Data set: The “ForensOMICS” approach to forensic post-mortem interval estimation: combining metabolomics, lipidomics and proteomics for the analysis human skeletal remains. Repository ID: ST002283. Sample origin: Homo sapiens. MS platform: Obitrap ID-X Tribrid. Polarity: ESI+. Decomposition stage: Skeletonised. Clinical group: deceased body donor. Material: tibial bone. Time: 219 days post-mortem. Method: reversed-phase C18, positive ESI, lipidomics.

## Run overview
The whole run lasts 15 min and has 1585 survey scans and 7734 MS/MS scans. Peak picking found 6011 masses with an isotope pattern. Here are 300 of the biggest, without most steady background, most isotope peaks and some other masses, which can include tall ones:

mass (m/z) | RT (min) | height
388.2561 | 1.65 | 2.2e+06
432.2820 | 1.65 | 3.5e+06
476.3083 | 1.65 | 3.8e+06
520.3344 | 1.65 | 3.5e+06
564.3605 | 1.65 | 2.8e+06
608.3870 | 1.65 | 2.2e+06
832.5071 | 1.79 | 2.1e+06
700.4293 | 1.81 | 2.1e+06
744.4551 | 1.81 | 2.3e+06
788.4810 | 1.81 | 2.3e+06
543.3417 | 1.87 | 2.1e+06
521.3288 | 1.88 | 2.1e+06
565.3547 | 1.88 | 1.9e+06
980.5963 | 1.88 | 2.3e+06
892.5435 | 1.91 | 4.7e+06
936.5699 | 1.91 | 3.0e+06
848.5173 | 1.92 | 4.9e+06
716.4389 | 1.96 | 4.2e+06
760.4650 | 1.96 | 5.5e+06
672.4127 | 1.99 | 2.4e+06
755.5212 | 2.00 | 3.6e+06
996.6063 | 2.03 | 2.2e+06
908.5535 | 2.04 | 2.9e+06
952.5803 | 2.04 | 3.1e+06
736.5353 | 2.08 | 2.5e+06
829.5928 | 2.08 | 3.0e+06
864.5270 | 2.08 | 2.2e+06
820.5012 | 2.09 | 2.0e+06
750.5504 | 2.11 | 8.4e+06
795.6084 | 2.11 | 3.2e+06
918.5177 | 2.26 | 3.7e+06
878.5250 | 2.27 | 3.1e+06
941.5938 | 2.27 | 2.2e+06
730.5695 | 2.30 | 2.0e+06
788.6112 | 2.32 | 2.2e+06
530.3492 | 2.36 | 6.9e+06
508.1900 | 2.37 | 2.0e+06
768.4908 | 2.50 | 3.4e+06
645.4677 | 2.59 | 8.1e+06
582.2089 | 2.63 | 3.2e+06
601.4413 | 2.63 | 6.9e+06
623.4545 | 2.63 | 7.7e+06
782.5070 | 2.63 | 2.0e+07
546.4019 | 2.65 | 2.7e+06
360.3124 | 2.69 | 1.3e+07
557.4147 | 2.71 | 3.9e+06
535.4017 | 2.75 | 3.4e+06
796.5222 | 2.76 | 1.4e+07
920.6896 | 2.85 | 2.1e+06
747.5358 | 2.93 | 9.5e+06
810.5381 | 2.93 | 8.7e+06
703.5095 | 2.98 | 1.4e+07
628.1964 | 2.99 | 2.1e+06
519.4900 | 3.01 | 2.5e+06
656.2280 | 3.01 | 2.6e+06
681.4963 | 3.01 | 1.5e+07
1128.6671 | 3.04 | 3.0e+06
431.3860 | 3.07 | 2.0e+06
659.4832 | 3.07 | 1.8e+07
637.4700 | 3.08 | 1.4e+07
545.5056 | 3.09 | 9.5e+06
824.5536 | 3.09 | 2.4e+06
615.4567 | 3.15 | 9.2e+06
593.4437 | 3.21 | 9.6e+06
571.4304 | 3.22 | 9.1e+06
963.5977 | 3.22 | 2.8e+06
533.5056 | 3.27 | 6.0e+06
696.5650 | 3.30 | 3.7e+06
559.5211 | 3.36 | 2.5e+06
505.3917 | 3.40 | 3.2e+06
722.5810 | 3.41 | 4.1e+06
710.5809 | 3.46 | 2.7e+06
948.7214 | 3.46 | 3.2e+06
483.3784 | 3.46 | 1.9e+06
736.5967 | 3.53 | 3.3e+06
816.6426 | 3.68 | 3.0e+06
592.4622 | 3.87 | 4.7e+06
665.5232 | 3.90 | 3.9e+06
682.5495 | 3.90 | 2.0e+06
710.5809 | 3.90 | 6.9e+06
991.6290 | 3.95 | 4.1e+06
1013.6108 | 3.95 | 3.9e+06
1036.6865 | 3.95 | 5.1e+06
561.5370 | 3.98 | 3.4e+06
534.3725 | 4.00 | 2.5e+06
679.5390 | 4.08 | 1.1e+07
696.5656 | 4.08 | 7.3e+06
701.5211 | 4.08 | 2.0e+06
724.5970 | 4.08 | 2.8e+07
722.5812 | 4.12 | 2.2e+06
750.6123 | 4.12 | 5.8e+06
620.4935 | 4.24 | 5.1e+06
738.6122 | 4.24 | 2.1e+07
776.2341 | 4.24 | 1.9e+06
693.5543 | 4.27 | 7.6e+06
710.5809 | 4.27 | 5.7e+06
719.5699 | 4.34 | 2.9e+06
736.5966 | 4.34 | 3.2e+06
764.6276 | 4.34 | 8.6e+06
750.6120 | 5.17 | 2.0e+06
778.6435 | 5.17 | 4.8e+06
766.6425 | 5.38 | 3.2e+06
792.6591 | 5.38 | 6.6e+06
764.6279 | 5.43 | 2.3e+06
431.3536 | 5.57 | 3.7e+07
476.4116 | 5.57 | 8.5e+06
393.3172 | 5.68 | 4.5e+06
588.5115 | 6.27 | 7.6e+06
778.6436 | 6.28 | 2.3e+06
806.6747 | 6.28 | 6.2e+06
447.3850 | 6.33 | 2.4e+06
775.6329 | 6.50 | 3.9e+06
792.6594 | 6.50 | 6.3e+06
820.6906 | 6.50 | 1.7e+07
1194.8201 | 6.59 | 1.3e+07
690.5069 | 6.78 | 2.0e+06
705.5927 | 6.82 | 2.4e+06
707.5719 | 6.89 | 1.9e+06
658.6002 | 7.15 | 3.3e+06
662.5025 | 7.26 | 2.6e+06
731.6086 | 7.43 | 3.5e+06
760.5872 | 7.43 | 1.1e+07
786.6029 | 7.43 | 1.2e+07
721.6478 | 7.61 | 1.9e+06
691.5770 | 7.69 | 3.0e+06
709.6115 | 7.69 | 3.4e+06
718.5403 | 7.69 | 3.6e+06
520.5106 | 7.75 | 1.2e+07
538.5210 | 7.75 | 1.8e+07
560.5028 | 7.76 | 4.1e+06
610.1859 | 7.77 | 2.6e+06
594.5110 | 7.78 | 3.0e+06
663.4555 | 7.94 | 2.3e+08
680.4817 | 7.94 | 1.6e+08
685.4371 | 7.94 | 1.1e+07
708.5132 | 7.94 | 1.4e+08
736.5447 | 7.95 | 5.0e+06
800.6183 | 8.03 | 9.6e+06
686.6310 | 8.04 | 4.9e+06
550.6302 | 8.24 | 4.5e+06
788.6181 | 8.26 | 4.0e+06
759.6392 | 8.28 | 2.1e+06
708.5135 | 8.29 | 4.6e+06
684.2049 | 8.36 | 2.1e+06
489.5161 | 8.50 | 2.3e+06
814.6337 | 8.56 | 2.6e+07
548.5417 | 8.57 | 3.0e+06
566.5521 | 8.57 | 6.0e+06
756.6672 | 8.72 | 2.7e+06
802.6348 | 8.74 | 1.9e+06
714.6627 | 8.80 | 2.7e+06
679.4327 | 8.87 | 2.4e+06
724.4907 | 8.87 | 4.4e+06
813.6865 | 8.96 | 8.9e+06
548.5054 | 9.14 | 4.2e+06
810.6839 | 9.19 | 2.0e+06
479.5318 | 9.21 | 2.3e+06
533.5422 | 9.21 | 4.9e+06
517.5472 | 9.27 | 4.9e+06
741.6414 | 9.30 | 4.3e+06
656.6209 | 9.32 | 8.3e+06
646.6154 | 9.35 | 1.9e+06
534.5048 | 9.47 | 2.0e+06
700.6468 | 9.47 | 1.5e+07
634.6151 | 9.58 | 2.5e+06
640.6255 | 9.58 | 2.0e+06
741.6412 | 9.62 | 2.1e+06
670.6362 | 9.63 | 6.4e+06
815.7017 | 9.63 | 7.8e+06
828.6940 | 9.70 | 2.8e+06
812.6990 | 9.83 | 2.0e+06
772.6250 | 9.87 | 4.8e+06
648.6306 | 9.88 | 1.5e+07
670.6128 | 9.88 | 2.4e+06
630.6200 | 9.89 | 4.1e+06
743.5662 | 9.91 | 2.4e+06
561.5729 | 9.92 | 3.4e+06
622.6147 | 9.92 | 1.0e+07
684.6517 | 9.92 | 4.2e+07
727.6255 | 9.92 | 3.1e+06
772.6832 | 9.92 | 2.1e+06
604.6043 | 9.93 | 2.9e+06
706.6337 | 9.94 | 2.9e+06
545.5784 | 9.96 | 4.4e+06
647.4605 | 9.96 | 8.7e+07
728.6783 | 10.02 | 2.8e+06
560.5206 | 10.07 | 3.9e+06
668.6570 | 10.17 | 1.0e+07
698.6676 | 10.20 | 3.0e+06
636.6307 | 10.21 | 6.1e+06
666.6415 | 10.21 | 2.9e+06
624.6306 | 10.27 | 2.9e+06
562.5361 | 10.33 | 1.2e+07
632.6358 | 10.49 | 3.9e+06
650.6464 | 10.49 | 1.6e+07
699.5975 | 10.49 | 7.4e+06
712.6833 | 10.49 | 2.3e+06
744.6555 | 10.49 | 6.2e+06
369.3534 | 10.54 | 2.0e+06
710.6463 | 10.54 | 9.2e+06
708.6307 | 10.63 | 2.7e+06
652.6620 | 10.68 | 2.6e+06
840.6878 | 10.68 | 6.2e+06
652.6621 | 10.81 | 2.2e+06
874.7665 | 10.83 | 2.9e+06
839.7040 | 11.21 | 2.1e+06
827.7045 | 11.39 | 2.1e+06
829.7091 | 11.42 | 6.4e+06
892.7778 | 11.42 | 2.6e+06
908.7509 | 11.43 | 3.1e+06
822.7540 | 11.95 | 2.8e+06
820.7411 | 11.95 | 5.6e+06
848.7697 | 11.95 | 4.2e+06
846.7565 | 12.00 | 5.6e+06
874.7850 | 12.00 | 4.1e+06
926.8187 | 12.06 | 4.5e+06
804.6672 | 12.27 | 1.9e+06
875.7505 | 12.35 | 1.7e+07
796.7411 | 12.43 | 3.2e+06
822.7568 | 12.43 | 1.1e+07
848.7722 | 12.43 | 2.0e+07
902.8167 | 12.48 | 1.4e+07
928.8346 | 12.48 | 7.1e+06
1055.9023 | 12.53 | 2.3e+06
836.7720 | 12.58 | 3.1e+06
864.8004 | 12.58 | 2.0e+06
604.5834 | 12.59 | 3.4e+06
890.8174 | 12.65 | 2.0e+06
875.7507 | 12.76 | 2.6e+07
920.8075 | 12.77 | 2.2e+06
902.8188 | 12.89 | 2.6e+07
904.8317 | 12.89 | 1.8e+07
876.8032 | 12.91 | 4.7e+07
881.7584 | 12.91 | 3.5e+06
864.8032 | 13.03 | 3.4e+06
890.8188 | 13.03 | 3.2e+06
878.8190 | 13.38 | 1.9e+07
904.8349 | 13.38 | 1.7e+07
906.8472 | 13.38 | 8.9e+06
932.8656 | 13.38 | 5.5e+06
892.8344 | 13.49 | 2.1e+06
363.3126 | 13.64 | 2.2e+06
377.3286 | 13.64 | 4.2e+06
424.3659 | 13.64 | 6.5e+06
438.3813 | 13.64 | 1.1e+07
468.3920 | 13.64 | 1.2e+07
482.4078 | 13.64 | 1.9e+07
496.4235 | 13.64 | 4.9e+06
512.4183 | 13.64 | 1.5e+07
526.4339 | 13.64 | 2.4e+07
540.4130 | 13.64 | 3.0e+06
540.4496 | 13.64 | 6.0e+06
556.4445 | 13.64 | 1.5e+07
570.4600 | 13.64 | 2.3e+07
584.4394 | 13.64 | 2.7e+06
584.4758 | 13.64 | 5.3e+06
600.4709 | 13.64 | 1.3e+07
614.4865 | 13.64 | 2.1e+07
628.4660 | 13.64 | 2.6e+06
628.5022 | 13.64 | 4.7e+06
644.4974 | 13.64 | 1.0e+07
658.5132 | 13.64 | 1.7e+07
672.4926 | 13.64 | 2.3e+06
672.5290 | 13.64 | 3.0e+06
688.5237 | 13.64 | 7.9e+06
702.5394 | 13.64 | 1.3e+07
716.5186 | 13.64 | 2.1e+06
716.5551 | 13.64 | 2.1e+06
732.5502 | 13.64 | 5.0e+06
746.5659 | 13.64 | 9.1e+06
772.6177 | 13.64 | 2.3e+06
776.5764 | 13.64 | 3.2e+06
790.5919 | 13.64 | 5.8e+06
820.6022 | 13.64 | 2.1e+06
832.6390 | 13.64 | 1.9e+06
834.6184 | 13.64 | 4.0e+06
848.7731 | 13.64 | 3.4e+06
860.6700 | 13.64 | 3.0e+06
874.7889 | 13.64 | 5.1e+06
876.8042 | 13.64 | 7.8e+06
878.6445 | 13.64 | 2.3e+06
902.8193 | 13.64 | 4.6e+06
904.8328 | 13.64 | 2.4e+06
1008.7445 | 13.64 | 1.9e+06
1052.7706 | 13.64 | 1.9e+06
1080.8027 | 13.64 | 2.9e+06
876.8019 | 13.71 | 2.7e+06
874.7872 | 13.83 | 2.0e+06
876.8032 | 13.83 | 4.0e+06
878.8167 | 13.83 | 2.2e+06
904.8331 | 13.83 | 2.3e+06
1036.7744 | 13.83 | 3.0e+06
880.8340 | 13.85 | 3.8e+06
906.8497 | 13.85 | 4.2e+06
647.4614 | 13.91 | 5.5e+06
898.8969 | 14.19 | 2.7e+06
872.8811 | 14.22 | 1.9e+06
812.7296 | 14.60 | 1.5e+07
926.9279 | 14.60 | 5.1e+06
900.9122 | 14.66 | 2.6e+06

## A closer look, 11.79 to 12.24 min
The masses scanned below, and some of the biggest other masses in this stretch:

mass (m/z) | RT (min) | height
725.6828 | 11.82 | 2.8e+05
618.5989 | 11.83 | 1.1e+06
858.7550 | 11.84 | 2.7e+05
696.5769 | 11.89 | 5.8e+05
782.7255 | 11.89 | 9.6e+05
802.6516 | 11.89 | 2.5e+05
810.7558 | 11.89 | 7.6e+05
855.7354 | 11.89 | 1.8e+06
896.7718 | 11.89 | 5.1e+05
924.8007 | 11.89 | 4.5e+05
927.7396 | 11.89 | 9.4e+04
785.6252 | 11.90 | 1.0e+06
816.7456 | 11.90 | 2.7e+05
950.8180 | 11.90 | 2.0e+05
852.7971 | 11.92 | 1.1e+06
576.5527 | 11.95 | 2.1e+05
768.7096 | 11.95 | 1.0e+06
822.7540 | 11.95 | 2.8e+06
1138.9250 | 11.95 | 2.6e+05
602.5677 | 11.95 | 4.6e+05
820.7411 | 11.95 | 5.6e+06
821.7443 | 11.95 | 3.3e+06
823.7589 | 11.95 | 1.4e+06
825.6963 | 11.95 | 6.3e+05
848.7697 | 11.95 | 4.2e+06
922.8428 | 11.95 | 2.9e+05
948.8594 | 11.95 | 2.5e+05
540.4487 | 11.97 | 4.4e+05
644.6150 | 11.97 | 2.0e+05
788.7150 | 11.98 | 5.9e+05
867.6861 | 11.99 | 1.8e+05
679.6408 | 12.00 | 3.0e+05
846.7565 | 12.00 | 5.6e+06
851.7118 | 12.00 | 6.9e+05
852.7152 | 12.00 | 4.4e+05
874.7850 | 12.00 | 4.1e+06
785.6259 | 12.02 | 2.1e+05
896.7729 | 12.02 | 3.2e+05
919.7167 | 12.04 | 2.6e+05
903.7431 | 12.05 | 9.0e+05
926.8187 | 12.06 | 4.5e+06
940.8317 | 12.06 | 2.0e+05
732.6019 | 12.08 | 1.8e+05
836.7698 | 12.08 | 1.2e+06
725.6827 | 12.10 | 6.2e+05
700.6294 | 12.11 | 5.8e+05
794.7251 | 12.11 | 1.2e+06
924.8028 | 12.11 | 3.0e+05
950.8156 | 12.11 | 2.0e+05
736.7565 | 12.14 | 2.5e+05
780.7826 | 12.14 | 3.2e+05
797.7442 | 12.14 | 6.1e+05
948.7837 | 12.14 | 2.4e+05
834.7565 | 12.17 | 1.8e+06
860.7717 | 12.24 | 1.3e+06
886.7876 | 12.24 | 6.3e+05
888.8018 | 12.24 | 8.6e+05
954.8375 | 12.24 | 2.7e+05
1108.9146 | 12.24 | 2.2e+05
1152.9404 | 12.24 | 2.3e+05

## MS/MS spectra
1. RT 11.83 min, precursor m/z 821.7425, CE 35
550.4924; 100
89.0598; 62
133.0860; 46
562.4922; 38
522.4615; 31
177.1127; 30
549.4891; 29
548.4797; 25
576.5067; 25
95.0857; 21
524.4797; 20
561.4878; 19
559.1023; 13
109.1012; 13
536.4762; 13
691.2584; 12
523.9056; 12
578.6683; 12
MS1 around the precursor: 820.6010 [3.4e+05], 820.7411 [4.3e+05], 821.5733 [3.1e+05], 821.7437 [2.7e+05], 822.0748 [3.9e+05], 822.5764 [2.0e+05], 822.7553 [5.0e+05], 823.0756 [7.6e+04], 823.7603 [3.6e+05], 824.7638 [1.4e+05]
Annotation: Tentative composition C51H98NO6+. What was isolated is the M+1 isotope of that ion. The spectrum may be mixed.

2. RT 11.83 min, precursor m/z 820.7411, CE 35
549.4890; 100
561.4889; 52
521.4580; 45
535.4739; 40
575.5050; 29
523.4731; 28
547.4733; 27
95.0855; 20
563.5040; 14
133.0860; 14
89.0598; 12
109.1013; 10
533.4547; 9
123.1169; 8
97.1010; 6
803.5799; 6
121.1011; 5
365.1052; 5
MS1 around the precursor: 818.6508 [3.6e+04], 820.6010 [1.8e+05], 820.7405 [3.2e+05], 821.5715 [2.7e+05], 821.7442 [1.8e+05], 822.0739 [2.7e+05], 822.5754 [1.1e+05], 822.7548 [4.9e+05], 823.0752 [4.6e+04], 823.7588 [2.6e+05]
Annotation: triacylglycerol; TG 48:2; C51H94O6; [M+NH4]+. Only the total of carbons and double bonds is known.
Assigned peaks: 95.0855 C7H11+ | 97.1010 C7H13+ | 109.1013 C8H13+ | 121.1011 C9H13+ | 123.1169 C9H15+ | 521.4580 C33H61O4+ | 523.4731 C33H63O4+ | 535.4739 C34H63O4+ | 547.4733 C35H63O4+ | 549.4890 C35H65O4+ | 561.4889 C36H65O4+ | 563.5040 C36H67O4+ | 575.5050 C37H67O4+

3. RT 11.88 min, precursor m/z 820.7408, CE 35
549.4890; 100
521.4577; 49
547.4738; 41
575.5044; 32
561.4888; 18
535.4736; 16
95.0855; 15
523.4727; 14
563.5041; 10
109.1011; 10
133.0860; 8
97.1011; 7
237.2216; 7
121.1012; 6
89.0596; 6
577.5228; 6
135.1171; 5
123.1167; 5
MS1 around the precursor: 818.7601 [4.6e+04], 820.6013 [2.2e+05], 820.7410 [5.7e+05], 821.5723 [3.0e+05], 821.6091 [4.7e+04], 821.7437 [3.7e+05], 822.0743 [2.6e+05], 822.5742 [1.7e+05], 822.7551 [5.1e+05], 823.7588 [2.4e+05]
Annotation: Level 3: TG 48:2 | C51H94O6 | [M+NH4]+.
Assigned peaks: 95.0855 C7H11+ | 97.1011 C7H13+ | 109.1011 C8H13+ | 121.1012 C9H13+ | 123.1167 C9H15+ | 135.1171 C10H15+ | 237.2216 C16H29O+ | 521.4577 C33H61O4+ | 523.4727 C33H63O4+ | 535.4736 C34H63O4+ | 547.4738 C35H63O4+ | 549.4890 C35H65O4+ | 561.4888 C36H65O4+ | 563.5041 C36H67O4+ | 575.5044 C37H67O4+

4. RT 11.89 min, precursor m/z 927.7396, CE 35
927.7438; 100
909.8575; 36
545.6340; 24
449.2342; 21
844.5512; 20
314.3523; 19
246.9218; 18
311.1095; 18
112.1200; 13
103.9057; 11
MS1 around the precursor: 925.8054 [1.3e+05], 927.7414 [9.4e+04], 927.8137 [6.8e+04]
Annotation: Ion formula C59H100NaO6+; adduct and structure open. This scan alone may not settle the call.

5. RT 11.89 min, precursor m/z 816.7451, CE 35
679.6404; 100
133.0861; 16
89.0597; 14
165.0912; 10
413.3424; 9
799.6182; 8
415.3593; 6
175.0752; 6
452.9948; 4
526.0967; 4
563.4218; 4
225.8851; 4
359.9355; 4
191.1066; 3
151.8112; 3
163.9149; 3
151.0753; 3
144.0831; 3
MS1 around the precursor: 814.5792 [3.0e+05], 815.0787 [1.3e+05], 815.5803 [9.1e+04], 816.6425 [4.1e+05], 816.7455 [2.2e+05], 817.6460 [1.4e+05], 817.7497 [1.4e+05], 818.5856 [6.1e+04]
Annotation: Small ions: 89.0597 C4H9O2+. No formula scored well. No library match. The spectrum may be mixed.

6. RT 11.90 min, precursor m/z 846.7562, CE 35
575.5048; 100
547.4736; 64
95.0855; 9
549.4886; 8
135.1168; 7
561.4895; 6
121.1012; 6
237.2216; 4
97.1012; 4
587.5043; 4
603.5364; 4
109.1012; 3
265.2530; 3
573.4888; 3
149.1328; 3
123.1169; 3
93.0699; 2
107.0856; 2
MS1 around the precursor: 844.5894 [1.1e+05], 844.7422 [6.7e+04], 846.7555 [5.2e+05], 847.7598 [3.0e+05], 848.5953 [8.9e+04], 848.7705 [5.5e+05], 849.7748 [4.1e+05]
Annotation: C53H100NO6+; most likely C53H96O6 as [M+NH4]+. No structure assigned. Estimated probability 0.95.
Assigned peaks: 95.0855 C7H11+ | 97.1012 C7H13+ | 121.1012 C9H13+ | 135.1168 C10H15+ | 237.2216 C16H29O+ | 547.4736 C35H63O4+ | 549.4886 C35H65O4+ | 561.4895 C36H65O4+ | 575.5048 C37H67O4+

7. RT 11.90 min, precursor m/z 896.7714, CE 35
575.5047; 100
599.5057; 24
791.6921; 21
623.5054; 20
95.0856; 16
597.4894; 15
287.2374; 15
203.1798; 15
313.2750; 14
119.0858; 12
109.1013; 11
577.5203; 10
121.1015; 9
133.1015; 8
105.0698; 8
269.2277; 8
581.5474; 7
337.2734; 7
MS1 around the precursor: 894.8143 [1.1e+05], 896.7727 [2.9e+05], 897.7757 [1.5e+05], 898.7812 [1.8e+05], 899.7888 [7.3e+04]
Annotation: C57H102NO6+; most likely C57H98O6 as [M+NH4]+. No structure assigned. Estimated probability 0.99.
Assigned peaks: 95.0856 C7H11+ | 105.0698 C8H9+ | 109.1013 C8H13+ | 119.0858 C9H11+ | 121.1015 C9H13+ | 203.1798 C15H23+ | 287.2374 C20H31O+ | 313.2750 C19H37O3+ | 337.2734 C21H37O3+ | 575.5047 C37H67O4+ | 577.5203 C37H69O4+ | 597.4894 C39H65O4+ | 599.5057 C39H67O4+ | 623.5054 C41H67O4+ | 791.6921 C53H91O4+ loss of C4H11NO2

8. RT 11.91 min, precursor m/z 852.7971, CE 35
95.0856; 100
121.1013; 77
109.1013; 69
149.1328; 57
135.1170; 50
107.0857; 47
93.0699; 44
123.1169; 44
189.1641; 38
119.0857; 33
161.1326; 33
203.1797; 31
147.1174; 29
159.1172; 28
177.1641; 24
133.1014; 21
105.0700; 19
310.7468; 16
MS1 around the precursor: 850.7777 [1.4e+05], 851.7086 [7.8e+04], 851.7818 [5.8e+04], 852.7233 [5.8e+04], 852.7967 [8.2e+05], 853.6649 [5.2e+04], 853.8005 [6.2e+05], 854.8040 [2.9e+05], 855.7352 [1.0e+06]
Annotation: Small ions: 161.1326 C12H17+, 159.1172 C12H15+, 149.1328 C11H17+, 147.1174 C11H15+, 135.1170 C10H15+, 123.1169 C9H15+, 121.1013 C9H13+, 119.0857 C9H11+, 109.1013 C8H13+, 107.0857 C8H11+, 105.0700 C8H9+, 95.0856 C7H11+, 93.0699 C7H9+. No formula scored well. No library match.

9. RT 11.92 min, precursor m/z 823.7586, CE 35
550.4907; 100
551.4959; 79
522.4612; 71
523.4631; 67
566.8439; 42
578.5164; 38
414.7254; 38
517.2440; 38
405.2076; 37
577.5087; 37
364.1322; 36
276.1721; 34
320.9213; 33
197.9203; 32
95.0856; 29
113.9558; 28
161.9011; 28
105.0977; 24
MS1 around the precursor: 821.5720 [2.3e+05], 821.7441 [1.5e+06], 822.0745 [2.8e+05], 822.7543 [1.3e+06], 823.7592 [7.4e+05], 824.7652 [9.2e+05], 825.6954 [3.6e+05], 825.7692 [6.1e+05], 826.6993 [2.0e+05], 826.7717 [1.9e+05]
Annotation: Tentative composition C51H100NO6+. What was isolated is the M+1 isotope of that ion.

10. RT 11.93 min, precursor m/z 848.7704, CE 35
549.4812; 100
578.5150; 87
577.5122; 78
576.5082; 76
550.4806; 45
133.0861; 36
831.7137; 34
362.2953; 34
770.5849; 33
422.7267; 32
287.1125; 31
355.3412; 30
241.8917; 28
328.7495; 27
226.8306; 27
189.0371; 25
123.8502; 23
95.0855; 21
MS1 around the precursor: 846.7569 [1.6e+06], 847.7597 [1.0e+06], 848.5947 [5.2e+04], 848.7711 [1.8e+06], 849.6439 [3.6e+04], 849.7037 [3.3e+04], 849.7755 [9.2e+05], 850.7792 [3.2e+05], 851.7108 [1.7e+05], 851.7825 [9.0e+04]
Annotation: Ion formula C53H102NO6+; adduct and structure open. Much of the strong signal is not assigned to this ion.

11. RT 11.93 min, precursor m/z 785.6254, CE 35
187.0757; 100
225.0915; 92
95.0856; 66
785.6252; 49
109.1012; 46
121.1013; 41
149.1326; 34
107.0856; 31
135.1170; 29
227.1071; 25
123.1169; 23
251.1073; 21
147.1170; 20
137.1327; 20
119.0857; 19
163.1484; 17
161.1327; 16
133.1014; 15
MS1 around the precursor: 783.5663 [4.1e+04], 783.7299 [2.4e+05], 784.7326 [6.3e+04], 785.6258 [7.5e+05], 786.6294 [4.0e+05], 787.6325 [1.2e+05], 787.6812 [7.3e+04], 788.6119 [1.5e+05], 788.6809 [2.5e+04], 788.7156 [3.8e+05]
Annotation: C56H81O2+; most likely C56H80O2 as [M+H]+. No structure assigned. Estimated probability 0.85.
Ranked candidates: menaquinone-9, CC(C)=CCCC(C)=CCCC(C)=CCCC(C)=CCCC(C)=CCCC(C)=CCCC(C)=CCCC(C)=CCCC(C)=CCC1=C(C)C(=O)c2ccccc2C1=O as [M+H]+: 50% | omega-hydroxy-beta-dihydromenaquinone-9, CC(=CCCC(C)=CCCC(C)=CCCC(C)=CCCC(C)=CCCC(C)=CCCC(C)=CCCC(C)CCCC(C)=CCC1=C(C)C(=O)c2ccccc2C1=O)CO as [M+H-H2O]+: 3% | none of these: 47%
Assigned peaks: 95.0856 C7H11+ | 107.0856 C8H11+ | 109.1012 C8H13+ | 119.0857 C9H11+ | 121.1013 C9H13+ | 123.1169 C9H15+ | 135.1170 C10H15+ | 137.1327 C10H17+ | 147.1170 C11H15+ | 149.1326 C11H17+ | 161.1327 C12H17+ | 163.1484 C12H19+ | 187.0757 C12H11O2+ | 225.0915 C15H13O2+ | 227.1071 C15H15O2+ | 251.1073 C17H15O2+ | 785.6252 precursor

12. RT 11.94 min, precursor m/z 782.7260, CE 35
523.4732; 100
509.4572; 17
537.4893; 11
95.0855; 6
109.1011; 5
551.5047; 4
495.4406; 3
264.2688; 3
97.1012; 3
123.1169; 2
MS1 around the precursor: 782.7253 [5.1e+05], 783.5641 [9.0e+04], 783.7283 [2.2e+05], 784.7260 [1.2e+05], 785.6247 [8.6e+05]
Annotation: Lipid: TG 45:0 (C48H92O6, [M+NH4]+).
Assigned peaks: 95.0855 C7H11+ | 109.1011 C8H13+ | 509.4572 C32H61O4+ | 523.4732 C33H63O4+ | 537.4893 C34H65O4+

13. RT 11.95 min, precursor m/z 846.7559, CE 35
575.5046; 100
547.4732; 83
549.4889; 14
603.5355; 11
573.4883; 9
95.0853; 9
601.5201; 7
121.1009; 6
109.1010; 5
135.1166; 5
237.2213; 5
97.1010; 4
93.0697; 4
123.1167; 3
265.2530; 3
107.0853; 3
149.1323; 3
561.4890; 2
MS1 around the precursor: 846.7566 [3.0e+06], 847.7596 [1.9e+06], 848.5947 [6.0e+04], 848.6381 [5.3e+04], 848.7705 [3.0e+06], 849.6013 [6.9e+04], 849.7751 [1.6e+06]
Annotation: Lipid: TG 50:3 (C53H96O6, [M+NH4]+).
Assigned peaks: 95.0853 C7H11+ | 109.1010 C8H13+ | 121.1009 C9H13+ | 135.1166 C10H15+ | 237.2213 C16H29O+ | 547.4732 C35H63O4+ | 549.4889 C35H65O4+ | 573.4883 C37H65O4+ | 575.5046 C37H67O4+ | 601.5201 C39H69O4+ | 603.5355 C39H71O4+

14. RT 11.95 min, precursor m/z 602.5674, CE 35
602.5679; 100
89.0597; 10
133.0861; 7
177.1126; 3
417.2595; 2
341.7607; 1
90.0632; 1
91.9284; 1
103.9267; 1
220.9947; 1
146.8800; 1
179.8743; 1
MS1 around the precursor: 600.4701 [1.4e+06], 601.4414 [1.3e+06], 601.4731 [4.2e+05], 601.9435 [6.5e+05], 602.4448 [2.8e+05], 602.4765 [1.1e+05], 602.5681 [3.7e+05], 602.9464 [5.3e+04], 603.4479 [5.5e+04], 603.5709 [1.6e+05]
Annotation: Small ions: 89.0597 C4H9O2+. No formula scored well. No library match. The spectrum may be mixed.

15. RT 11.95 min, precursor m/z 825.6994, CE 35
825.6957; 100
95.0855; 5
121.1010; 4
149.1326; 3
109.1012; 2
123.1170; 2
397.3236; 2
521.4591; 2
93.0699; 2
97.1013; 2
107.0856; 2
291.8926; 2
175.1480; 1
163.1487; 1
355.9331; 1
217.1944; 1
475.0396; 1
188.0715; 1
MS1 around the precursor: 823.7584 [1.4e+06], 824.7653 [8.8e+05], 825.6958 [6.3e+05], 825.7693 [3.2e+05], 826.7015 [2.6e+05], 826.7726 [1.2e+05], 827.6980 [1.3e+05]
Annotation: Elutes with scan 2, and the two masses fit one molecule, C51H94O6, as [M+NH4]+ there and [M+Na]+ here. That would make the ion C51H94NaO6+.
Assigned peaks: 93.0699 C7H9+ | 95.0855 C7H11+ | 97.1013 C7H13+ | 107.0856 C8H11+ | 109.1012 C8H13+ | 121.1010 C9H13+ | 123.1170 C9H15+ | 149.1326 C11H17+ | 163.1487 C12H19+ | 175.1480 C13H19+ | 217.1944 C16H25+ | 825.6957 precursor

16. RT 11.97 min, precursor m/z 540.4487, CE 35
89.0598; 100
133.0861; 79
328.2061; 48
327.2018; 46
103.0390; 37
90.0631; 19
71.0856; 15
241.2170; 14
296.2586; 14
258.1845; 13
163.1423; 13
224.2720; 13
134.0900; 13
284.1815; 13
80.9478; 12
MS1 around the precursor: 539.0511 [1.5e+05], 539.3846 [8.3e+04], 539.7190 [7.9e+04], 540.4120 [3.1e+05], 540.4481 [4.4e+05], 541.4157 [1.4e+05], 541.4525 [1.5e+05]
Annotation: Small ions: 103.0390 C4H7O3+, 89.0598 C4H9O2+, 71.0856 C5H11+. No formula scored well. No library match.

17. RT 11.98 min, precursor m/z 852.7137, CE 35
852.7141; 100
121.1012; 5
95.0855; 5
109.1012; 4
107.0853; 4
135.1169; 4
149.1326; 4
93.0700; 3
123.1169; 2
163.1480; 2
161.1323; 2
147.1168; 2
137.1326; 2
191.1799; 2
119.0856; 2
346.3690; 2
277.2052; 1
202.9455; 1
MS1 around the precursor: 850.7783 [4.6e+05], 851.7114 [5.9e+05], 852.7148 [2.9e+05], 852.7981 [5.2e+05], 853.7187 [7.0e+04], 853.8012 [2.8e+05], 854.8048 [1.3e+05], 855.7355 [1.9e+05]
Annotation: Tentative composition C53H96NaO6+. The spectrum may be mixed.

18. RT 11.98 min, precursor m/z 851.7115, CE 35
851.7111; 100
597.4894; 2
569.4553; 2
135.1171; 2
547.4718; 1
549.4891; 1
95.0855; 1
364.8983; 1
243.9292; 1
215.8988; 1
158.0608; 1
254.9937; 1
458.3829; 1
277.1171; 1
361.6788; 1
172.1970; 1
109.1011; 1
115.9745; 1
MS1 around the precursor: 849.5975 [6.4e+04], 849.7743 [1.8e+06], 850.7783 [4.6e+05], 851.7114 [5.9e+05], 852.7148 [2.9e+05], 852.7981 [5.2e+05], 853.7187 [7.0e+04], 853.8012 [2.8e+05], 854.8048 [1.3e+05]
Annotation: Appears at about the same time as scan 13, and together they fit one molecule, C53H96O6, as [M+NH4]+ there and [M+Na]+ here. The ion is then C53H96NaO6+.
Assigned peaks: 95.0855 C7H11+ | 109.1011 C8H13+ | 115.9745 C3O5+• | 135.1171 C10H15+ | 549.4891 C35H65O4+ | 597.4894 C39H65O4+ | 851.7111 precursor

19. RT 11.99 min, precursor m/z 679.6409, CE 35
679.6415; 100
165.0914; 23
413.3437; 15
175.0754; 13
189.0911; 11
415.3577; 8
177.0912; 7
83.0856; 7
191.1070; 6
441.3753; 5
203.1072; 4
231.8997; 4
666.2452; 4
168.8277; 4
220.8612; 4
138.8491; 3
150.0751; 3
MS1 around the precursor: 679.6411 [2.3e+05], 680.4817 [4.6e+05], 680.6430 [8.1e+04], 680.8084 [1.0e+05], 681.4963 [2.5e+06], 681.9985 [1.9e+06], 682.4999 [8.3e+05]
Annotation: Small ions: 165.0914 C10H13O2+, 83.0856 C6H11+. No formula scored well. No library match.

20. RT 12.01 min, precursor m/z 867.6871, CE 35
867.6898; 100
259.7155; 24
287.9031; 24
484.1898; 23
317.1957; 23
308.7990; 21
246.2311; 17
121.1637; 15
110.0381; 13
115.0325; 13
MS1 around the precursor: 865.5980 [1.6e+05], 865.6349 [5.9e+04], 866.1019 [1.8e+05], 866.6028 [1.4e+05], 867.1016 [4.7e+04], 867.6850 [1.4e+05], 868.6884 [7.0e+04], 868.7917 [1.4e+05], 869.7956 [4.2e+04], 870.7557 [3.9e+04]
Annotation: Appears at about the same time as scan 13, and the two masses fit one molecule, C53H96O6, as [M+NH4]+ there and [M+K]+ here. The ion is then C53H96KO6+.

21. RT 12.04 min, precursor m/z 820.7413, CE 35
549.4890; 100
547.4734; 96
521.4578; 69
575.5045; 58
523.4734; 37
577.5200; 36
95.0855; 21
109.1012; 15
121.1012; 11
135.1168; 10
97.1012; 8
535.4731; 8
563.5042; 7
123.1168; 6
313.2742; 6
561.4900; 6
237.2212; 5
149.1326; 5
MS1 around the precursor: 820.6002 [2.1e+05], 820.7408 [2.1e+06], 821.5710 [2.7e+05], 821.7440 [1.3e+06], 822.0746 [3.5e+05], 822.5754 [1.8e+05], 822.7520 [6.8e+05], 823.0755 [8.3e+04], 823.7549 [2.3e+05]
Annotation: Lipid: TG 48:2 (C51H94O6, [M+NH4]+). Sum composition; the individual chains are not resolved.
Assigned peaks: 95.0855 C7H11+ | 97.1012 C7H13+ | 109.1012 C8H13+ | 121.1012 C9H13+ | 123.1168 C9H15+ | 135.1168 C10H15+ | 149.1326 C11H17+ | 237.2212 C16H29O+ | 313.2742 C19H37O3+ | 521.4578 C33H61O4+ | 523.4734 C33H63O4+ | 535.4731 C34H63O4+ | 547.4734 C35H63O4+ | 549.4890 C35H65O4+ | 561.4900 C36H65O4+ | 563.5042 C36H67O4+ | 575.5045 C37H67O4+ | 577.5200 C37H69O4+

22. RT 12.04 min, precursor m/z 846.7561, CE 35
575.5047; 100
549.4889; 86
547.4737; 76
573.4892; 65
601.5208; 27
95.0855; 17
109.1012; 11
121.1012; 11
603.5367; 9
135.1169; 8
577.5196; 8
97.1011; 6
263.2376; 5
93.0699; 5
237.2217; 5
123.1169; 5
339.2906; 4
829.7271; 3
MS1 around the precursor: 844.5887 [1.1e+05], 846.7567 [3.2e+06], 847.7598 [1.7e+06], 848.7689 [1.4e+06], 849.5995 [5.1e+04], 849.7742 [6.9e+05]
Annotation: Lipid: TG 50:3 (C53H96O6, [M+NH4]+).
Assigned peaks: 93.0699 C7H9+ | 95.0855 C7H11+ | 97.1011 C7H13+ | 109.1012 C8H13+ | 121.1012 C9H13+ | 123.1169 C9H15+ | 135.1169 C10H15+ | 237.2217 C16H29O+ | 263.2376 C18H31O+ | 547.4737 C35H63O4+ | 549.4889 C35H65O4+ | 573.4892 C37H65O4+ | 575.5047 C37H67O4+ | 577.5196 C37H69O4+ | 601.5208 C39H69O4+ | 603.5367 C39H71O4+

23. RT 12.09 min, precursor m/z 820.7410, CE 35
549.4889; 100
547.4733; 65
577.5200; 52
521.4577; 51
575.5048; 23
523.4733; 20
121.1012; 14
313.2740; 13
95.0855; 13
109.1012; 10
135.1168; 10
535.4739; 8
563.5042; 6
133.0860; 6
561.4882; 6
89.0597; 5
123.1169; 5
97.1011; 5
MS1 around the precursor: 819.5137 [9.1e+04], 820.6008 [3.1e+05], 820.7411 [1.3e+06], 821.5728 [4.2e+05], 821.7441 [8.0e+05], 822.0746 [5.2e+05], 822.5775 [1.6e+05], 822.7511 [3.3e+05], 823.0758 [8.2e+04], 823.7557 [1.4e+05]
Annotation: triacylglycerol; TG 48:2; C51H94O6; [M+NH4]+.
Assigned peaks: 95.0855 C7H11+ | 97.1011 C7H13+ | 109.1012 C8H13+ | 121.1012 C9H13+ | 123.1169 C9H15+ | 135.1168 C10H15+ | 313.2740 C19H37O3+ | 521.4577 C33H61O4+ | 523.4733 C33H63O4+ | 535.4739 C34H63O4+ | 547.4733 C35H63O4+ | 549.4889 C35H65O4+ | 561.4882 C36H65O4+ | 563.5042 C36H67O4+ | 575.5048 C37H67O4+ | 577.5200 C37H69O4+

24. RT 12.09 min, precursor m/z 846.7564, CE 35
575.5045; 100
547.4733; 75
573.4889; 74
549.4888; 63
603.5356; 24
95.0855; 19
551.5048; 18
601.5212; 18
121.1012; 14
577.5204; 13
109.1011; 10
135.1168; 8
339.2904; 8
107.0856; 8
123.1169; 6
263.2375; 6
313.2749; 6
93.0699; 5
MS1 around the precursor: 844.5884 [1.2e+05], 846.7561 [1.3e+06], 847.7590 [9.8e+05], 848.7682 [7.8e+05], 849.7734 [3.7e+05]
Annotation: triacylglycerol; TG 50:3; C53H96O6; [M+NH4]+.
Assigned peaks: 93.0699 C7H9+ | 95.0855 C7H11+ | 107.0856 C8H11+ | 109.1011 C8H13+ | 121.1012 C9H13+ | 123.1169 C9H15+ | 135.1168 C10H15+ | 263.2375 C18H31O+ | 313.2749 C19H37O3+ | 339.2904 C21H39O3+ | 547.4733 C35H63O4+ | 549.4888 C35H65O4+ | 551.5048 C35H67O4+ | 573.4889 C37H65O4+ | 575.5045 C37H67O4+ | 577.5204 C37H69O4+ | 601.5212 C39H69O4+ | 603.5356 C39H71O4+

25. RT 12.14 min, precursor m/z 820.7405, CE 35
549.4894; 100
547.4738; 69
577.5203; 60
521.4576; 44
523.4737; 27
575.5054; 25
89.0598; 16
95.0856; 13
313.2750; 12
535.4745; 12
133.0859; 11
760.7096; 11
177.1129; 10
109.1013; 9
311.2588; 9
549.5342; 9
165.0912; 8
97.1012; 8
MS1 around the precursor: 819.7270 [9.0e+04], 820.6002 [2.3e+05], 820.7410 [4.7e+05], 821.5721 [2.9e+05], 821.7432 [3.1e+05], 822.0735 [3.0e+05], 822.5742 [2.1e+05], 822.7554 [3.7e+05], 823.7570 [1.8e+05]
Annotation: triacylglycerol; TG 48:2; C51H94O6; [M+NH4]+.
Assigned peaks: 95.0856 C7H11+ | 97.1012 C7H13+ | 109.1013 C8H13+ | 165.0912 C10H13O2+ | 311.2588 C19H35O3+ | 313.2750 C19H37O3+ | 521.4576 C33H61O4+ | 523.4737 C33H63O4+ | 535.4745 C34H63O4+ | 547.4738 C35H63O4+ | 549.4894 C35H65O4+ | 575.5054 C37H67O4+ | 577.5203 C37H69O4+

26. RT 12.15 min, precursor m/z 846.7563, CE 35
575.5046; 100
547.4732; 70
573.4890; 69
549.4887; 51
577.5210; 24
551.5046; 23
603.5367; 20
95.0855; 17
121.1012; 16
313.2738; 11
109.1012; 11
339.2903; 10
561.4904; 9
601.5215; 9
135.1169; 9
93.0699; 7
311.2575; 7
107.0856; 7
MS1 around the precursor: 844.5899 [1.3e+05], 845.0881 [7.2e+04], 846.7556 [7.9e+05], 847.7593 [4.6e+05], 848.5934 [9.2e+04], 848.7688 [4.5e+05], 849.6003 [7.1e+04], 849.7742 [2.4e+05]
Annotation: Lipid: TG 50:3 (C53H96O6, [M+NH4]+).
Assigned peaks: 93.0699 C7H9+ | 95.0855 C7H11+ | 107.0856 C8H11+ | 109.1012 C8H13+ | 121.1012 C9H13+ | 135.1169 C10H15+ | 311.2575 C19H35O3+ | 313.2738 C19H37O3+ | 339.2903 C21H39O3+ | 547.4732 C35H63O4+ | 549.4887 C35H65O4+ | 551.5046 C35H67O4+ | 561.4904 C36H65O4+ | 573.4890 C37H65O4+ | 575.5046 C37H67O4+ | 577.5210 C37H69O4+ | 601.5215 C39H69O4+ | 603.5367 C39H71O4+

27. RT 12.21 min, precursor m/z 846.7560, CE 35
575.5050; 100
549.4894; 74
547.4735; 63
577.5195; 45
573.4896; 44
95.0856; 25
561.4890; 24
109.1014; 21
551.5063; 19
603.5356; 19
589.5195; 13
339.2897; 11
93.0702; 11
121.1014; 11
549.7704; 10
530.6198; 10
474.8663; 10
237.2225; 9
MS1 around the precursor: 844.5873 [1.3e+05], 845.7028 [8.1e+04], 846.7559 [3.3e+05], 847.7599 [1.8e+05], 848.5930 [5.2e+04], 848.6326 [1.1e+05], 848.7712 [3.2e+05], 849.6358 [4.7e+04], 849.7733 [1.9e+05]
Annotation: C53H100NO6+; most likely C53H96O6 as [M+NH4]+. No structure assigned. Estimated probability 0.99.
Assigned peaks: 93.0702 C7H9+ | 95.0856 C7H11+ | 109.1014 C8H13+ | 121.1014 C9H13+ | 237.2225 C16H29O+ | 339.2897 C21H39O3+ | 547.4735 C35H63O4+ | 549.4894 C35H65O4+ | 561.4890 C36H65O4+ | 573.4896 C37H65O4+ | 575.5050 C37H67O4+ | 577.5195 C37H69O4+ | 589.5195 C38H69O4+ | 603.5356 C39H71O4+

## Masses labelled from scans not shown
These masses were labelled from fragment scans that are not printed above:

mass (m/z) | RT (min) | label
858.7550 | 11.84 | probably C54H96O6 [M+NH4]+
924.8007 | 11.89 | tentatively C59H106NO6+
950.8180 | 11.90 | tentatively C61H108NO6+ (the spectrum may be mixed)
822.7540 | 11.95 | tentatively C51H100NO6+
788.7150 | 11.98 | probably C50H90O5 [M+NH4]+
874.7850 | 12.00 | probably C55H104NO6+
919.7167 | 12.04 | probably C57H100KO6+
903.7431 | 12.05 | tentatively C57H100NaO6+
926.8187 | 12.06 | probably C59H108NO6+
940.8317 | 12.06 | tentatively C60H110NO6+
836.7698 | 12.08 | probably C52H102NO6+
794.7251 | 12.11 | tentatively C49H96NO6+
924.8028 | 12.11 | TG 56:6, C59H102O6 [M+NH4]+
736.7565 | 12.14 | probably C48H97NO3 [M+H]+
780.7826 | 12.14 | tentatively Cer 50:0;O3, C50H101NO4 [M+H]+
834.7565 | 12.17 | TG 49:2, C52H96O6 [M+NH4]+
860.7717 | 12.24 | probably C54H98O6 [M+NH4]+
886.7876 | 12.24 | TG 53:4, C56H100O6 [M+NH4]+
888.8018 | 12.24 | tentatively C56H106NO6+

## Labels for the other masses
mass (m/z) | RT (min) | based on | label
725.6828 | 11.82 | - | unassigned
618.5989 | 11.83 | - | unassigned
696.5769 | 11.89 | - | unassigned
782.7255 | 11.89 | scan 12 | TG 45:0, C48H92O6 [M+NH4]+
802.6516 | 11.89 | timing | probably [M+NH4]+ of the molecule that gives 785.6252 (C56H80O2)
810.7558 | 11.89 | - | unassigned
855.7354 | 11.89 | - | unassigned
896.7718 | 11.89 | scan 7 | probably C57H98O6 [M+NH4]+
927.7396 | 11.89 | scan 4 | probably C59H100NaO6+
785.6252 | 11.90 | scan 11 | probably C56H80O2 [M+H]+
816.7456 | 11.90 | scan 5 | unassigned
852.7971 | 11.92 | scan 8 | unassigned
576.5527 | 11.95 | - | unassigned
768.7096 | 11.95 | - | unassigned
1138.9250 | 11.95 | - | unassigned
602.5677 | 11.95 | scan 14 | unassigned
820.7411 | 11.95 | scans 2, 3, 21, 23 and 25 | TG 48:2, C51H94O6 [M+NH4]+
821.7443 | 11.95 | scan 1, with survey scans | probably an isotope peak of 820.7411
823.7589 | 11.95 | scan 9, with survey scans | probably an isotope peak of 822.7540
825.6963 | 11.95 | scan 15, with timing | probably [M+Na]+ of the molecule that gives 820.7411 (TG 48:2)
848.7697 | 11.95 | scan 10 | probably C53H102NO6+ (the spectrum may be mixed)
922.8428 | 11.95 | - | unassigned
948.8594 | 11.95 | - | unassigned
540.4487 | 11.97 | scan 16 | unassigned
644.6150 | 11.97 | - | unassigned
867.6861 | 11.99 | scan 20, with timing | probably [M+K]+ of the molecule that gives 846.7565 (TG 50:3)
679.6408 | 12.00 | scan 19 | unassigned
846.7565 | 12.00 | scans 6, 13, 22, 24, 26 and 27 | TG 50:3, C53H96O6 [M+NH4]+
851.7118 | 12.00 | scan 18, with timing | probably [M+Na]+ of the molecule that gives 846.7565 (TG 50:3)
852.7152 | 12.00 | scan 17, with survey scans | probably an isotope peak of 851.7118
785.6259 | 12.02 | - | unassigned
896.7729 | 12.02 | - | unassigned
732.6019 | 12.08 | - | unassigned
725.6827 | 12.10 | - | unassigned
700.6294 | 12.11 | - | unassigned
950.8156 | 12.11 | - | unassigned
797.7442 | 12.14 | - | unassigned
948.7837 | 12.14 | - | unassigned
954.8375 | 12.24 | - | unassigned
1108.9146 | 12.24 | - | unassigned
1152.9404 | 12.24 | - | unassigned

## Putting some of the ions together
- At 11.90 min, 2 masses probably come from one molecule, C56H80O2: 785.6252 [M+H]+ and 802.6516 [M+NH4]+.
- At 11.95 min, 2 masses probably come from one molecule, TG 48:2 (C51H94O6): 820.7411 [M+NH4]+ and 825.6963 [M+Na]+.
- At 12.00 min, 3 masses probably come from one molecule, TG 50:3 (C53H96O6): 846.7565 [M+NH4]+, 851.7118 [M+Na]+ and 867.6861 [M+K]+.